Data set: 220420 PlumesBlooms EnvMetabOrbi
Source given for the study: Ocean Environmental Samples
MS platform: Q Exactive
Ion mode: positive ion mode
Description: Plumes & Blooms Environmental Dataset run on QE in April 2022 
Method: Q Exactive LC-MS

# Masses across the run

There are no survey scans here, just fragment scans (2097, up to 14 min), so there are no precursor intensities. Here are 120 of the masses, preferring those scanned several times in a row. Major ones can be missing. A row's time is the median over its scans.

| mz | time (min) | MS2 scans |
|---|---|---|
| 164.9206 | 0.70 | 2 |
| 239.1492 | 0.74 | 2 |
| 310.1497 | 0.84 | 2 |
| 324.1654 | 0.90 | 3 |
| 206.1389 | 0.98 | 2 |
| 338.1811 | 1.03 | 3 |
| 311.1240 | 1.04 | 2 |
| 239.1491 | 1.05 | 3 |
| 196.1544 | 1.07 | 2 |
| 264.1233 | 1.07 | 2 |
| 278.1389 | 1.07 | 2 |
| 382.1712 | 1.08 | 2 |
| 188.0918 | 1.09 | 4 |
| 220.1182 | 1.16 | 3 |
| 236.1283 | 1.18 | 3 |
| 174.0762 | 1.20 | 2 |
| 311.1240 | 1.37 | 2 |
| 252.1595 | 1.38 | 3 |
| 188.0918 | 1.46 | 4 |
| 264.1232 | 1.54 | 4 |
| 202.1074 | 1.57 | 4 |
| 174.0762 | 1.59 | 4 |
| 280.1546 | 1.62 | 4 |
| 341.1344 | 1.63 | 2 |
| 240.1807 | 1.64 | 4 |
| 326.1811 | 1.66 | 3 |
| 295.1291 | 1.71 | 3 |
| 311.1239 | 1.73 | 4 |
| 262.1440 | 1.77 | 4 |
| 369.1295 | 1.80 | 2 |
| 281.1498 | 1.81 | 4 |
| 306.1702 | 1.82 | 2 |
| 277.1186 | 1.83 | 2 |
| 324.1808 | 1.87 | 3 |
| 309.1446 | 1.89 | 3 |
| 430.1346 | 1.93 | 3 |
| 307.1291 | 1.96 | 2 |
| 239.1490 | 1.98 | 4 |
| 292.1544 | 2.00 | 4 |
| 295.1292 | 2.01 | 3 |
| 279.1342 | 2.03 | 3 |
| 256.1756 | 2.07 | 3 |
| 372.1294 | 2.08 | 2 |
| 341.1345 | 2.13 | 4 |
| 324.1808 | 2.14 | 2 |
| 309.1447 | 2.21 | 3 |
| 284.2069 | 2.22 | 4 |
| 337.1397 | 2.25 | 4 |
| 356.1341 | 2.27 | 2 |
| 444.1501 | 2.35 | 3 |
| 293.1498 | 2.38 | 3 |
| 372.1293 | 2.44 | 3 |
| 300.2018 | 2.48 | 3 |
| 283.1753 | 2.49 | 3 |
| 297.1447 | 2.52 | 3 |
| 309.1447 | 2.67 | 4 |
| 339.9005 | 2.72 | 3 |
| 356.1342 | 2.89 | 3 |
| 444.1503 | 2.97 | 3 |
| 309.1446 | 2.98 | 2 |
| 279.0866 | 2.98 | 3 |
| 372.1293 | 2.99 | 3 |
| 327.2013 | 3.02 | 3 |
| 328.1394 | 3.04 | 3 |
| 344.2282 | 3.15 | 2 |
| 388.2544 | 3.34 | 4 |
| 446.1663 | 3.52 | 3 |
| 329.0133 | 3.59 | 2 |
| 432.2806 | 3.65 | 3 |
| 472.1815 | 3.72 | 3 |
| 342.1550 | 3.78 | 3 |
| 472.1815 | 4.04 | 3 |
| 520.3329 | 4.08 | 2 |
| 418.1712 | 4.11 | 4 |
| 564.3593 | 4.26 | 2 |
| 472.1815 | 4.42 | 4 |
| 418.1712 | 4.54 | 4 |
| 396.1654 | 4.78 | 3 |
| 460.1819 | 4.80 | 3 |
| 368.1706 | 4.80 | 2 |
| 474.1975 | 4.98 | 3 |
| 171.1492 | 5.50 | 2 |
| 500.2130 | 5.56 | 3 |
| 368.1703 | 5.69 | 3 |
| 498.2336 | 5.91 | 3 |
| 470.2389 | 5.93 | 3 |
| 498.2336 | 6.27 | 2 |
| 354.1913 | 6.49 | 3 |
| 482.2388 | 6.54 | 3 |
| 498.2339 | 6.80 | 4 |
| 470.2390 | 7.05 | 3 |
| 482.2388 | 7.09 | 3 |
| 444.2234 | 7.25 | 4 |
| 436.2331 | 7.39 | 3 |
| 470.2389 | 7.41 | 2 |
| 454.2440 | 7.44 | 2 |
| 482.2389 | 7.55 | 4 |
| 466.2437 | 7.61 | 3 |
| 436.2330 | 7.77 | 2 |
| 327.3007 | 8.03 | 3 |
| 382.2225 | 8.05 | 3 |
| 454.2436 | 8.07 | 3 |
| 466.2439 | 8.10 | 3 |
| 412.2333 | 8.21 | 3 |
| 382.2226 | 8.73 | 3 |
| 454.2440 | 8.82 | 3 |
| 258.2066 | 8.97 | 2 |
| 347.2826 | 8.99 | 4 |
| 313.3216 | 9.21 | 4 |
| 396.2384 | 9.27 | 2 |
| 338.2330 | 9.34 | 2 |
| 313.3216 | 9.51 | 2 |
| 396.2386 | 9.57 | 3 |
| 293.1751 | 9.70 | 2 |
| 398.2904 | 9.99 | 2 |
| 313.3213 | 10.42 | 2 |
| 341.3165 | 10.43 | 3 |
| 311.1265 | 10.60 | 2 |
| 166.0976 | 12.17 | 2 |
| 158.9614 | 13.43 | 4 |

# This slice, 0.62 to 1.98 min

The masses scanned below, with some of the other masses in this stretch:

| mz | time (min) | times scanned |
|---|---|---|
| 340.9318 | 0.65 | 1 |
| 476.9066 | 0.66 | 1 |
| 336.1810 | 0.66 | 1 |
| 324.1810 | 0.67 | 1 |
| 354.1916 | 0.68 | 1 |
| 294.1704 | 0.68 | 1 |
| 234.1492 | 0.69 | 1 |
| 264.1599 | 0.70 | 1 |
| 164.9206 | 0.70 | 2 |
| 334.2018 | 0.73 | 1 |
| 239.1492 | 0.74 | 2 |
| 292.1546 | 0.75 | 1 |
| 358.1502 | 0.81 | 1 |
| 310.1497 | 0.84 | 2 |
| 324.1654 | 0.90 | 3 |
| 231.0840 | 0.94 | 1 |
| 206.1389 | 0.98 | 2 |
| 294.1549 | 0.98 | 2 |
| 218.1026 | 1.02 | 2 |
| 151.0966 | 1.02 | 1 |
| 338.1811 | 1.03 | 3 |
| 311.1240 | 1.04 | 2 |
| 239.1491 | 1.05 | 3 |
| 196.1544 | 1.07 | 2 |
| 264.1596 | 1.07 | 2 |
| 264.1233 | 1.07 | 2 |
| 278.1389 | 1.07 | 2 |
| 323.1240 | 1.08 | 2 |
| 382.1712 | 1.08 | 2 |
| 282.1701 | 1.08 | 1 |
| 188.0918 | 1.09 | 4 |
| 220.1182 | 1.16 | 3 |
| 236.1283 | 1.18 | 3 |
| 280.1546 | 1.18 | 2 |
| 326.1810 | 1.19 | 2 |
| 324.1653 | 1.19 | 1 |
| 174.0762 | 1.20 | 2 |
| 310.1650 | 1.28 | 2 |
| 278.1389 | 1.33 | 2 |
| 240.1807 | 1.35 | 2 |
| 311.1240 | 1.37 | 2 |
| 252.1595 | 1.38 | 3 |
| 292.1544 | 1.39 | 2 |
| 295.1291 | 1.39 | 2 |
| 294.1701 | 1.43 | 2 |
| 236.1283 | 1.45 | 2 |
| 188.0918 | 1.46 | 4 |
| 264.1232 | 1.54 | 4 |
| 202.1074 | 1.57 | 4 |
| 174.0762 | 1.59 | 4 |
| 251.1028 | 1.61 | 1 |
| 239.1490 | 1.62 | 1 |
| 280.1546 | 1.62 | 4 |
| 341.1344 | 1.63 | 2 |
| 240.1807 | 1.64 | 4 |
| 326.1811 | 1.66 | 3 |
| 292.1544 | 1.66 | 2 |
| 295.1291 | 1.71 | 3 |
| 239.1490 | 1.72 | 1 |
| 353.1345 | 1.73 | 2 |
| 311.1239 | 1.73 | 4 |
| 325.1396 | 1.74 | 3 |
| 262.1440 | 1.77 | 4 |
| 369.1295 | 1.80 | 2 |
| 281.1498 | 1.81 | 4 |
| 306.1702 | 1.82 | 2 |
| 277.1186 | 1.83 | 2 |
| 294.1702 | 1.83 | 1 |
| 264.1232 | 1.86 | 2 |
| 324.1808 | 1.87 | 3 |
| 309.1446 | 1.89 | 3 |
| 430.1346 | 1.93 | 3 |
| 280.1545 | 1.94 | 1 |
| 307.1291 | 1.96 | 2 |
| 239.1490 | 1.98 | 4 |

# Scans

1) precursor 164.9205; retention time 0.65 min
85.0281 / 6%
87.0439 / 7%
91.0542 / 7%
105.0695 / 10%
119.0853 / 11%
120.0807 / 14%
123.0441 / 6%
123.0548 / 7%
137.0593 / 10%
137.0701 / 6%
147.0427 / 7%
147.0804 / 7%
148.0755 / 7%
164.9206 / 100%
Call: No confident match or formula.

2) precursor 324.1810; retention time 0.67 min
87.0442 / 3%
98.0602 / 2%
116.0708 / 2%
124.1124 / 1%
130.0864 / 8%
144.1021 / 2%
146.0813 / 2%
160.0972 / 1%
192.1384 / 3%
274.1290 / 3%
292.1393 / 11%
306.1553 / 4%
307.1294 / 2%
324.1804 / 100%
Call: Tentative composition C17H26NO5+. Another ion of the same compound would help confirm this.
Peak assignments:
87.0442 C4H7O2+
98.0602 C5H8NO+
116.0708 C5H10NO2+
124.1124 C8H14N+
130.0864 C6H12NO2+
144.1021 C7H14NO2+
146.0813 C6H12NO3+
160.0972 C7H14NO3+
192.1384 C12H18NO+
324.1804 C17H26NO5+ (precursor)

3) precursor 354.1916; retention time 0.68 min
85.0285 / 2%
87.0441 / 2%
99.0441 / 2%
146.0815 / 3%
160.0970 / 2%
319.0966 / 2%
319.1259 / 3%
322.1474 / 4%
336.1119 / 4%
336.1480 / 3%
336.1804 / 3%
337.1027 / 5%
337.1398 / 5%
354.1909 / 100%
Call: Precursor loses H2O to 336.1804. Fragments with one fitting formula: 160.0970 C7H14NO3+, 146.0815 C6H12NO3+, 99.0441 C5H7O2+, 87.0441 C4H7O2+, 85.0285 C4H5O2+.

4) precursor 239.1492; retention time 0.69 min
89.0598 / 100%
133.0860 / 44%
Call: [M+H]+ of C10H22O6, probably pentaethylene glycol, OCCOCCOCCOCCOCCO. Class: Organooxygen compounds.
Possible structures for C10H22O6 [M+H]+ (probability):
pentaethylene glycol, OCCOCCOCCOCCOCCO, p=0.85
something else, p=0.15
Peak assignments:
89.0598 C4H9O2+ (piece *CCOCCO)
133.0860 C6H13O3+ (piece *CCOCCOCCO)

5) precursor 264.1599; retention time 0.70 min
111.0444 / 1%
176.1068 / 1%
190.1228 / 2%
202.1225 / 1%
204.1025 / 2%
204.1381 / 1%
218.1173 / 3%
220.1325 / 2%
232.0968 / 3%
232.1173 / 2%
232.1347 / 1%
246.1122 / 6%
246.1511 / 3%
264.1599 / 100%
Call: Tentative composition C15H22NO3+.
Peak assignments:
111.0444 C6H7O2+
176.1068 C11H14NO+ (C4H8O2 lost)
190.1228 C12H16NO+ (C3H6O2 lost)
202.1225 C13H16NO+ (C2H6O2 lost)
204.1025 C12H14NO2+ (C3H8O lost)
204.1381 C13H18NO+ (C2H4O2 lost)
218.1173 C13H16NO2+ (C2H6O lost)
220.1325 C13H18NO2+ (C2H4O lost)
264.1599 C15H22NO3+ (precursor)

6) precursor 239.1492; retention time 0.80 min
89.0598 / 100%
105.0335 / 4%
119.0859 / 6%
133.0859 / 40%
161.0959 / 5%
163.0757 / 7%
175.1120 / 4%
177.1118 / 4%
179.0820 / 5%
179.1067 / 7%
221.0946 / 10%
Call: Candidate ion formulas, none certain: C10H23O6+ 0.78. The first would be C10H22O6 as [M+H]+. Under C10H23O6+: fragments: 177.1118 C8H17O4+, 133.0859 C6H13O3+, 119.0859 C9H11+, 105.0335 C7H5O+, 89.0598 C4H9O2+.

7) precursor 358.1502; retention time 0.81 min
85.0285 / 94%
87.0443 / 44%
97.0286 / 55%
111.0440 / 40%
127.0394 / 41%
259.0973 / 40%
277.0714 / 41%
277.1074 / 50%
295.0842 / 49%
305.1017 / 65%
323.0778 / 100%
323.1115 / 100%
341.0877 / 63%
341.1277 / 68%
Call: Composition C16H24NO8+; not identified further.
Peak assignments:
85.0285 C4H5O2+
87.0443 C4H7O2+
97.0286 C5H5O2+
111.0440 C6H7O2+
127.0394 C6H7O3+
259.0973 C15H15O4+
277.0714 C14H13O6+
277.1074 C15H17O5+
305.1017 C16H17O6+ (2 H2O + NH3 lost)

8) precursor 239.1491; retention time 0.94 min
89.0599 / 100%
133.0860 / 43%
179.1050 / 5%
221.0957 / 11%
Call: Fragments with one fitting formula: 133.0860 C6H13O3+, 89.0599 C4H9O2+. Often a marker: 133.0860 (polyethylene glycol unit), 89.0599 (polyethylene glycol unit); isomers are possible. Candidate ion formulas, none certain: C10H23O6+ 0.47.

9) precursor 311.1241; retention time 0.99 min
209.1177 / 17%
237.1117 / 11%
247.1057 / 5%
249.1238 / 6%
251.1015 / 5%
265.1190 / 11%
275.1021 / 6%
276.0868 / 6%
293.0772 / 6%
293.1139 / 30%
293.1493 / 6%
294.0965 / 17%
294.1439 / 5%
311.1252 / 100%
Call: Ion C14H19N2O6+, likely [M+H]+ of C14H18N2O6; structure open.
Peak assignments:
209.1177 C12H17O3+
237.1117 C13H17O4+ (CH2N2O2 lost)
249.1238 C13H17N2O3+ (CH2O3 lost)
265.1190 C13H17N2O4+ (CH2O2 lost)
275.1021 C14H15N2O4+ (2 H2O lost)
276.0868 C14H14NO5+ (H2O + NH3 lost)
293.1139 C14H17N2O5+ (H2O lost)
311.1252 C14H19N2O6+ (precursor)

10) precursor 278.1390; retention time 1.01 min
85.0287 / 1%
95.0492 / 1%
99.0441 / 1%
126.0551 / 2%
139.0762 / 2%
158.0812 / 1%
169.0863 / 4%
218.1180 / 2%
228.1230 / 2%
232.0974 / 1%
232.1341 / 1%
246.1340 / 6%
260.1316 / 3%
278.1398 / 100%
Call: Tentative composition C15H20NO4+.
Peak assignments:
85.0287 C4H5O2+
95.0492 C6H7O+
99.0441 C5H7O2+
126.0551 C6H8NO2+
139.0762 C8H11O2+
158.0812 C7H12NO3+
169.0863 C9H13O3+
218.1180 C13H16NO2+ (C2H4O2 lost)
228.1230 C11H18NO4+ (C4H2 lost)
232.0974 C13H14NO3+ (C2H6O lost)
232.1341 C14H18NO2+ (CH2O2 lost)
278.1398 C15H20NO4+ (precursor)

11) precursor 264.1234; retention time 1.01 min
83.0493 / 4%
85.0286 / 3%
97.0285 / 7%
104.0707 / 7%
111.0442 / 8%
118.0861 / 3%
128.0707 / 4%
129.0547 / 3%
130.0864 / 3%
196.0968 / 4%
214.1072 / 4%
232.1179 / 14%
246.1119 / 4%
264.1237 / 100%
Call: Composition C14H18NO4+; not identified further.
Peak assignments:
83.0493 C5H7O+
85.0286 C4H5O2+
97.0285 C5H5O2+
104.0707 C4H10NO2+
111.0442 C6H7O2+
118.0861 C5H12NO2+
128.0707 C6H10NO2+
129.0547 C6H9O3+
130.0864 C6H12NO2+
196.0968 C10H14NO3+ (C4H4O lost)
214.1072 C10H16NO4+ (C4H2 lost)
246.1119 C14H16NO3+ (H2O lost)
264.1237 C14H18NO4+ (precursor)

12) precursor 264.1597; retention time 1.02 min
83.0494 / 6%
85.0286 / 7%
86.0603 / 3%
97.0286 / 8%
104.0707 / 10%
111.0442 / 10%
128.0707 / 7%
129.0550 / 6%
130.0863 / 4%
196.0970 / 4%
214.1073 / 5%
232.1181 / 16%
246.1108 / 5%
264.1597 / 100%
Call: Composition C15H22NO3+; not identified further.
Peak assignments:
83.0494 C5H7O+
85.0286 C4H5O2+
86.0603 C4H8NO+
97.0286 C5H5O2+
104.0707 C4H10NO2+
111.0442 C6H7O2+
128.0707 C6H10NO2+
129.0550 C6H9O3+
130.0863 C6H12NO2+
196.0970 C10H14NO3+ (C5H8 lost)
264.1597 C15H22NO3+ (precursor)

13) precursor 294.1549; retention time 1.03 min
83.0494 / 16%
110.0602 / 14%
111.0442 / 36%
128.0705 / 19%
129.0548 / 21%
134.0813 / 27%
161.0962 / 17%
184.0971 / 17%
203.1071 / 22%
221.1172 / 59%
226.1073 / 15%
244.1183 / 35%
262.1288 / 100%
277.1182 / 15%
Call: Ion C12H24NO7+, likely [M+H]+ of C12H23NO7; structure open.
Peak assignments:
83.0494 C5H7O+
110.0602 C6H8NO+
111.0442 C6H7O2+
128.0705 C6H10NO2+
129.0548 C6H9O3+
134.0813 C5H12NO3+
161.0962 C11H13O+
184.0971 C9H14NO3+
226.1073 C11H16NO4+
244.1183 C11H18NO5+
262.1288 C11H20NO6+ (CH4O lost)

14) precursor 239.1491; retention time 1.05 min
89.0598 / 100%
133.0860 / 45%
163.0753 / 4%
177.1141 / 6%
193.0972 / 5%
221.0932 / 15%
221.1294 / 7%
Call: Candidate ion formulas, none certain: C10H23O6+ 0.68. The first would be C10H22O6 as [M+H]+. Under C10H23O6+: fragments: 133.0860 C6H13O3+, 89.0598 C4H9O2+. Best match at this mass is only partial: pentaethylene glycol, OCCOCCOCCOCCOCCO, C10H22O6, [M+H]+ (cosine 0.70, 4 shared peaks).

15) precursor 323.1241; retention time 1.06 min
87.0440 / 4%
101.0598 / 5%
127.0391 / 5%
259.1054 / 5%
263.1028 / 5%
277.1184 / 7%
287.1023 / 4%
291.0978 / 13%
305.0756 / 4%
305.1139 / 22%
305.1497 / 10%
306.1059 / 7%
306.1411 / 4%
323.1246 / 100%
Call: Tentative composition C15H19N2O6+.
Peak assignments:
87.0440 C4H7O2+
101.0598 C5H9O2+
127.0391 C6H7O3+
259.1054 C11H17NO6+•
263.1028 C13H15N2O4+ (C2H4O2 lost)
277.1184 C14H17N2O4+ (CH2O2 lost)
287.1023 C15H15N2O4+ (2 H2O lost)
291.0978 C14H15N2O5+ (CH4O lost)
305.1139 C15H17N2O5+ (H2O lost)
323.1246 C15H19N2O6+ (precursor)

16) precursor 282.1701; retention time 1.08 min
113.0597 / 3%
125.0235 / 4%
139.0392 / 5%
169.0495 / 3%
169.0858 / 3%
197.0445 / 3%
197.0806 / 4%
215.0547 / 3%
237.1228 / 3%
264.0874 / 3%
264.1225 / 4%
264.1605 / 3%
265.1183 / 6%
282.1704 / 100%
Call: Tentative composition C15H24NO4+.
Peak assignments:
113.0597 C6H9O2+
125.0235 C6H5O3+
139.0392 C7H7O3+
169.0495 C8H9O4+
169.0858 C9H13O3+
197.0806 C10H13O4+ (C5H11N lost)
264.1605 C15H22NO3+ (H2O lost)
282.1704 C15H24NO4+ (precursor)

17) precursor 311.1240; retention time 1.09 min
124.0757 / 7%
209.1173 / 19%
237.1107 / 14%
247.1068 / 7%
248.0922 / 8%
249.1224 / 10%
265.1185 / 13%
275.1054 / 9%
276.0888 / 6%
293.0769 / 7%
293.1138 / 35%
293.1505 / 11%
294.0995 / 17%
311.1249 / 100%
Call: Ion C14H19N2O6+, likely [M+H]+ of C14H18N2O6; structure open.
Peak assignments:
124.0757 C7H10NO+
209.1173 C12H17O3+
248.0922 C13H14NO4+ (CH5NO2 lost)
265.1185 C13H17N2O4+ (CH2O2 lost)
293.1138 C14H17N2O5+ (H2O lost)
311.1249 C14H19N2O6+ (precursor)

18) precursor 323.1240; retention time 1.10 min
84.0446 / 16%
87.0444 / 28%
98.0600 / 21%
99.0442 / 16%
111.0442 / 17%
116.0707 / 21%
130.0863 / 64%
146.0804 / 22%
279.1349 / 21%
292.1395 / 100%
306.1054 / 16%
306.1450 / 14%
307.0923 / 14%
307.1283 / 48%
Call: Composition C15H19N2O6+; not identified further. A better scan would help confirm this.
Peak assignments:
84.0446 C4H6NO+
87.0444 C4H7O2+
98.0600 C5H8NO+
99.0442 C5H7O2+
111.0442 C6H7O2+
116.0707 C5H10NO2+
130.0863 C6H12NO2+
146.0804 C6H12NO3+
279.1349 C14H19N2O4+ (CO2 lost)
307.0923 C14H15N2O6+ (CH4 lost)

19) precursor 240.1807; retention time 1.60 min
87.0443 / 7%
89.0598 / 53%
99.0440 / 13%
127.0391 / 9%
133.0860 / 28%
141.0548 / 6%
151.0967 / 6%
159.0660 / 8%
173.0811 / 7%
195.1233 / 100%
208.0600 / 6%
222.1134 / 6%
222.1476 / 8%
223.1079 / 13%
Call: Ion C10H26NO5+, likely [M+NH4]+ of C10H22O5; structure open.
Peak assignments:
87.0443 C4H7O2+
89.0598 C4H9O2+
99.0440 C5H7O2+
151.0967 C6H15O4+ (C4H11NO lost)
195.1233 C8H19O5+ (C2H7N lost)

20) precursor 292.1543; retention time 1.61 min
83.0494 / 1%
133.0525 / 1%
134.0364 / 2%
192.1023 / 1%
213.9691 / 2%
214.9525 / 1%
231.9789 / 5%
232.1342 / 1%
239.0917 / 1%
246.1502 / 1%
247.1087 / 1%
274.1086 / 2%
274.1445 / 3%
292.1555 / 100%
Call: Ion C16H22NO4+, likely [M+H]+ of C16H21NO4; structure open.
Possible structures for C16H21NO4 [M+H]+ (probability):
4-cyano-4-(3,4-dimethoxyphenyl)-5-methylhexanoic acid, COc1ccc(C(C#N)(CCC(=O)O)C(C)C)cc1OC, p=0.13
Cc1cc(C)c2c(c1)N(CCC(=O)O)C(=O)C(C(C)C)O2, p=0.05
something else, p=0.82
Peak assignments:
83.0494 C5H7O+
133.0525 C8H7NO+•
134.0364 C8H6O2+•
192.1023 C11H14NO2+
232.1342 C14H18NO2+ (C2H4O2 lost)
274.1445 C16H20NO3+ (H2O lost)
292.1555 C16H22NO4+ (precursor)

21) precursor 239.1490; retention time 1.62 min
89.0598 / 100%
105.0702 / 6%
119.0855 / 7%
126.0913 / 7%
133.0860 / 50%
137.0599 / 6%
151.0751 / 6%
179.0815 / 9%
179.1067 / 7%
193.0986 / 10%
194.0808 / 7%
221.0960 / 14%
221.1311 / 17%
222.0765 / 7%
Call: Fragments with one fitting formula: 133.0860 C6H13O3+, 126.0913 C7H12NO+, 89.0598 C4H9O2+. Often a marker: 133.0860 (polyethylene glycol unit), 89.0598 (polyethylene glycol unit); isomers are possible. Candidate ion formulas, none certain: C10H23O6+ 0.40.

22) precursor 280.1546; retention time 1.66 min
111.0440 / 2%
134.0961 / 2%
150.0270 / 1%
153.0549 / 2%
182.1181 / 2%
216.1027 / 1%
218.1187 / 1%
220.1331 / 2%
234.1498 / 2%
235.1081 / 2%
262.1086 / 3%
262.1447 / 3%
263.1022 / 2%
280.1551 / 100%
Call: Composition C15H22NO4+; not identified further.
Peak assignments:
111.0440 C6H7O2+
134.0961 C9H12N+
153.0549 C8H9O3+
182.1181 C10H16NO2+ (C5H6O2 lost)
216.1027 C13H14NO2+
218.1187 C13H16NO2+ (C2H6O2 lost)
220.1331 C13H18NO2+ (C2H4O2 lost)
234.1498 C14H20NO2+ (CH2O2 lost)
262.1447 C15H20NO3+ (H2O lost)
280.1551 C15H22NO4+ (precursor)

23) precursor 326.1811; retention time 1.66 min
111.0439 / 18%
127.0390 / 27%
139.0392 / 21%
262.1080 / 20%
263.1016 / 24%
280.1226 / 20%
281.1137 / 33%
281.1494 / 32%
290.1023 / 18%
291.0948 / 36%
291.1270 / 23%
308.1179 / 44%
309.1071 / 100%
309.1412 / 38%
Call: Fragments with one fitting formula: 111.0439 C6H7O2+.

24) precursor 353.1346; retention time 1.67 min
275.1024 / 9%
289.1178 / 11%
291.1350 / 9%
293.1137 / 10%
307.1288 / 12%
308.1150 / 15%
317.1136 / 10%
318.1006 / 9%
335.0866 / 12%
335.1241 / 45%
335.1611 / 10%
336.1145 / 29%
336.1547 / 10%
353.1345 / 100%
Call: Tentative composition C16H21N2O7+.
Peak assignments:
275.1024 C14H15N2O4+ (C2H6O3 lost)
289.1178 C15H17N2O4+ (CH2O2 + H2O lost)
291.1350 C15H19N2O4+ (CH2O3 lost)
293.1137 C14H17N2O5+ (C2H4O2 lost)
307.1288 C15H19N2O5+ (CH2O2 lost)
317.1136 C16H17N2O5+ (2 H2O lost)
335.1241 C16H19N2O6+ (H2O lost)
353.1345 C16H21N2O7+ (precursor)

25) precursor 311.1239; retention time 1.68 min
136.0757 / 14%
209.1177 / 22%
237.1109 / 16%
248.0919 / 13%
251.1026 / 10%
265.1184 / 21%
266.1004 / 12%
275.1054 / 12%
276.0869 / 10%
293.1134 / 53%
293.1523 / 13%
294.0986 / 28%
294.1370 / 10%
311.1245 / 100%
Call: Ion C14H19N2O6+, likely [M+H]+ of C14H18N2O6; structure open.
Peak assignments:
136.0757 C8H10NO+
209.1177 C12H17O3+
248.0919 C13H14NO4+ (CH5NO2 lost)
251.1026 C12H15N2O4+ (C2H4O2 lost)
265.1184 C13H17N2O4+ (CH2O2 lost)
276.0869 C14H14NO5+ (H2O + NH3 lost)
293.1134 C14H17N2O5+ (H2O lost)
311.1245 C14H19N2O6+ (precursor)

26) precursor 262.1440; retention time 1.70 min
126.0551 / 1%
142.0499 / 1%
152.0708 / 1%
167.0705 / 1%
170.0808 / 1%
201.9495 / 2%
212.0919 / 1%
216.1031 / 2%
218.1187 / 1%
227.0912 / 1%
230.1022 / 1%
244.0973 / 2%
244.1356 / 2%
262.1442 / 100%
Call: Tentative composition C15H20NO3+.
Peak assignments:
126.0551 C6H8NO2+
142.0499 C6H8NO3+
152.0708 C8H10NO2+
167.0705 C9H11O3+ (C6H9N lost)
170.0808 C8H12NO3+ (C7H8 lost)
216.1031 C13H14NO2+ (C2H6O lost)
218.1187 C13H16NO2+ (C2H4O lost)
262.1442 C15H20NO3+ (precursor)

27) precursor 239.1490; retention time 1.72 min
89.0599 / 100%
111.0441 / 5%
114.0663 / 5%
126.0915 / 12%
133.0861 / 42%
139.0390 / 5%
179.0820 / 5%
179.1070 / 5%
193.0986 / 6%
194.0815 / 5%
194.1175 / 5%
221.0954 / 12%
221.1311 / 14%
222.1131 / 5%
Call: Fragments with one fitting formula: 133.0861 C6H13O3+, 126.0915 C7H12NO+, 114.0663 C4H8N3O+, 89.0599 C4H9O2+. Often a marker: 133.0861 (polyethylene glycol unit), 89.0599 (polyethylene glycol unit); isomers are possible.

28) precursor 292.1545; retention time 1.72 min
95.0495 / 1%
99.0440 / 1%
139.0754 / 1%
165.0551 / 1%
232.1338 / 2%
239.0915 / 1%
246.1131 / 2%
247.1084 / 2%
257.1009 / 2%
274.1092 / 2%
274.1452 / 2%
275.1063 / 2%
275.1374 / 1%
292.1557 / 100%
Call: Ion C16H22NO4+, likely [M+H]+ of C16H21NO4; structure open.
Possible structures for C16H21NO4 [M+H]+ (probability):
4-cyano-4-(3,4-dimethoxyphenyl)-5-methylhexanoic acid, COc1ccc(C(C#N)(CCC(=O)O)C(C)C)cc1OC, p=0.20
something else, p=0.80
Peak assignments:
95.0495 C6H7O+
99.0440 C5H7O2+
139.0754 C8H11O2+
165.0551 C9H9O3+
232.1338 C14H18NO2+ (C2H4O2 lost)
246.1131 C14H16NO3+ (C2H6O lost)
292.1557 C16H22NO4+ (precursor)

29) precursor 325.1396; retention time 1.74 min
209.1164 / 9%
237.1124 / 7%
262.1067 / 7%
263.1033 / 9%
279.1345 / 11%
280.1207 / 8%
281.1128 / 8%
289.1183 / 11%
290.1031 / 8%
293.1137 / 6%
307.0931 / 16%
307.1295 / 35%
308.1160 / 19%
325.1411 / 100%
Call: Ion C15H21N2O6+, likely [M+H]+ of C15H20N2O6; structure open.
Peak assignments:
237.1124 C13H17O4+ (C2H4N2O2 lost)
262.1067 C14H16NO4+ (CH5NO2 lost)
263.1033 C13H15N2O4+ (C2H6O2 lost)
279.1345 C14H19N2O4+ (CH2O2 lost)
281.1128 C13H17N2O5+ (C2H4O lost)
289.1183 C15H17N2O4+ (2 H2O lost)
290.1031 C15H16NO5+ (H2O + NH3 lost)
293.1137 C14H17N2O5+ (CH4O lost)
307.1295 C15H19N2O5+ (H2O lost)
325.1411 C15H21N2O6+ (precursor)

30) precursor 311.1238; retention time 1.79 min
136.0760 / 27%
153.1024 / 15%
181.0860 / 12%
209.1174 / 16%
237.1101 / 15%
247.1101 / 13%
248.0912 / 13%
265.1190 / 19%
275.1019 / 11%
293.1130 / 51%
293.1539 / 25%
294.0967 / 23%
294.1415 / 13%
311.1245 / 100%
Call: Ion C14H19N2O6+, likely [M+H]+ of C14H18N2O6; structure open.
Peak assignments:
136.0760 C8H10NO+
153.1024 C8H13N2O+
181.0860 C10H13O3+
209.1174 C12H17O3+
248.0912 C13H14NO4+ (CH5NO2 lost)
265.1190 C13H17N2O4+ (CH2O2 lost)
293.1130 C14H17N2O5+ (H2O lost)
294.0967 C14H16NO6+ (NH3 lost)
311.1245 C14H19N2O6+ (precursor)

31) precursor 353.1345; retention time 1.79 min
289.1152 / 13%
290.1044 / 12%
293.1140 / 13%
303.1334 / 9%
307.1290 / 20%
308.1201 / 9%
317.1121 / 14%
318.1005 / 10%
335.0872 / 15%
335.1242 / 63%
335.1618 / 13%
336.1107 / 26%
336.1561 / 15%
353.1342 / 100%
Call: Composition C16H21N2O7+; not identified further.

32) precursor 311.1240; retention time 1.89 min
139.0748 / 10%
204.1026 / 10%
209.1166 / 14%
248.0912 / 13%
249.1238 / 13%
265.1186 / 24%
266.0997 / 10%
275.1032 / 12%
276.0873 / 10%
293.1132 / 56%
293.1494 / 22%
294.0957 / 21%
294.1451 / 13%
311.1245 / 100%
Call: Ion C14H19N2O6+, likely [M+H]+ of C14H18N2O6; structure open.
Peak assignments:
139.0748 C8H11O2+
204.1026 C12H14NO2+
209.1166 C12H17O3+
248.0912 C13H14NO4+ (CH5NO2 lost)
249.1238 C13H17N2O3+ (CH2O3 lost)
265.1186 C13H17N2O4+ (CH2O2 lost)
275.1032 C14H15N2O4+ (2 H2O lost)
276.0873 C14H14NO5+ (H2O + NH3 lost)
293.1132 C14H17N2O5+ (H2O lost)
311.1245 C14H19N2O6+ (precursor)

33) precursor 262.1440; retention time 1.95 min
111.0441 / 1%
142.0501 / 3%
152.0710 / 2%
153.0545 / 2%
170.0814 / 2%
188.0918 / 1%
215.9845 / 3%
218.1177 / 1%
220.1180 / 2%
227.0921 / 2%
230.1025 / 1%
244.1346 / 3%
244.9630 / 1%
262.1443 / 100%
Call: Composition C15H20NO3+; not identified further.
Peak assignments:
111.0441 C6H7O2+
142.0501 C6H8NO3+
152.0710 C8H10NO2+
153.0545 C8H9O3+
170.0814 C8H12NO3+ (C7H8 lost)
218.1177 C13H16NO2+ (C2H4O lost)
262.1443 C15H20NO3+ (precursor)

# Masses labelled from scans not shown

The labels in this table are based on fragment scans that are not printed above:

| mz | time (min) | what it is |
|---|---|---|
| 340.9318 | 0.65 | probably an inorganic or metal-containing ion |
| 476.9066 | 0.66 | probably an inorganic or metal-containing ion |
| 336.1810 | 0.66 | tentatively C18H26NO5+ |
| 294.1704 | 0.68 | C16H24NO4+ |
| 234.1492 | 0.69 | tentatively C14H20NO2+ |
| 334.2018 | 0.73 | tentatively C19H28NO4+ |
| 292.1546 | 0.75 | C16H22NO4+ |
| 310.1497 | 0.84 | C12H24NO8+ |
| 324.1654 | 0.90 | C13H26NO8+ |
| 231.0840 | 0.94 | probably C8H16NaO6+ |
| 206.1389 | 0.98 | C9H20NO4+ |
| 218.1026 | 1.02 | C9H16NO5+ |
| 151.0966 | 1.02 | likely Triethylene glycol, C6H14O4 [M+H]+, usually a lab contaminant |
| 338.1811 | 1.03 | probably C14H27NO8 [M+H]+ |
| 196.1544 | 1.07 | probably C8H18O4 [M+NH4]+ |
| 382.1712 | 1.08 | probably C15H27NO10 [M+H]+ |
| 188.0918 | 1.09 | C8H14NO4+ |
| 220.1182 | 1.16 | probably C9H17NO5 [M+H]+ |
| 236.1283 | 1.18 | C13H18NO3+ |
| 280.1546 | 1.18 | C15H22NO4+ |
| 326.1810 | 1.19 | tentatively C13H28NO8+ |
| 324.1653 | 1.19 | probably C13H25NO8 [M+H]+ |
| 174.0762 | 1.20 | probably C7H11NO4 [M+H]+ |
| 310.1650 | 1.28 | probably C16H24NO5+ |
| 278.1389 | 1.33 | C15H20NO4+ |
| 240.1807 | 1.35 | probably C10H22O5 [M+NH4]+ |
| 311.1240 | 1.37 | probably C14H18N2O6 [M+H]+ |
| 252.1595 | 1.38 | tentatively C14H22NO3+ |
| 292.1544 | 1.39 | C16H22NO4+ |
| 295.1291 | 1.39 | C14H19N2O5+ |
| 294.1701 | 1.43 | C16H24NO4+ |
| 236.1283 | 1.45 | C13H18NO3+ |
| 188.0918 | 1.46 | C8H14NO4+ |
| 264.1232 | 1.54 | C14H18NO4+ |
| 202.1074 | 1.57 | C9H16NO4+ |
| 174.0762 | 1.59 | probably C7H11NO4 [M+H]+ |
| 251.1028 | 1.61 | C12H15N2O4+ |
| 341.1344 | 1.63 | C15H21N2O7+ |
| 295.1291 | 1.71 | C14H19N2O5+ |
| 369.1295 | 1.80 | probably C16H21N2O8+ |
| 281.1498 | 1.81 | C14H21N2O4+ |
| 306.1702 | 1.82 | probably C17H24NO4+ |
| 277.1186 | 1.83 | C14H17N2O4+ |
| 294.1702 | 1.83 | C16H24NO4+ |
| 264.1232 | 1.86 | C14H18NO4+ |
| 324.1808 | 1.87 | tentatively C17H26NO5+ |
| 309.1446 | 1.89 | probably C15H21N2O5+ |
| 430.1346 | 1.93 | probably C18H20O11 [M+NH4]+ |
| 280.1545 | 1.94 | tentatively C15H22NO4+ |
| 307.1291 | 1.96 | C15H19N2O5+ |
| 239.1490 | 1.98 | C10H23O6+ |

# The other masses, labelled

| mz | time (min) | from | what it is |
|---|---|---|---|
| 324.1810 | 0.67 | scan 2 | tentatively C17H26NO5+ |
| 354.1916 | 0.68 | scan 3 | not assigned |
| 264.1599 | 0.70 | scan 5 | tentatively C15H22NO3+ |
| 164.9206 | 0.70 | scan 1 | not assigned |
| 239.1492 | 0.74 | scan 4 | likely pentaethylene glycol, C10H22O6 [M+H]+, usually a lab contaminant |
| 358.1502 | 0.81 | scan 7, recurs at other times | C16H24NO8+ (perhaps background, or a peak's tail) |
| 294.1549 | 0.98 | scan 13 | probably C12H23NO7 [M+H]+ |
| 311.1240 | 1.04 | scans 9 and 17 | probably C14H18N2O6 [M+H]+ |
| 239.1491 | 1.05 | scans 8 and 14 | not assigned |
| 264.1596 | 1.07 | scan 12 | C15H22NO3+ |
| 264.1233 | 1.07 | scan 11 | C14H18NO4+ |
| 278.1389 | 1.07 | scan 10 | tentatively C15H20NO4+ |
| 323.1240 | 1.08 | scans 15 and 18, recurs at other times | tentatively C15H19N2O6+ (perhaps background, or a peak's tail) |
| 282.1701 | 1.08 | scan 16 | tentatively C15H24NO4+ |
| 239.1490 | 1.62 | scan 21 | not assigned |
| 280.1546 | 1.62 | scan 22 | C15H22NO4+ |
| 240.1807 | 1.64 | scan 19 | probably C10H22O5 [M+NH4]+ |
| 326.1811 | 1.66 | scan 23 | not assigned |
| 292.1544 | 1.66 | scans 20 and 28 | probably C16H21NO4 [M+H]+ |
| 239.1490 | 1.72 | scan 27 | not assigned |
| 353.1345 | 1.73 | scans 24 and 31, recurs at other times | tentatively C16H21N2O7+ (perhaps background, or a peak's tail) |
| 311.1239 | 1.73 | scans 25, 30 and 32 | probably C14H18N2O6 [M+H]+ |
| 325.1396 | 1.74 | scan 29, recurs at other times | probably C15H20N2O6 [M+H]+ (perhaps background, or a peak's tail) |
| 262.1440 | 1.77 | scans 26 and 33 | tentatively C15H20NO3+ |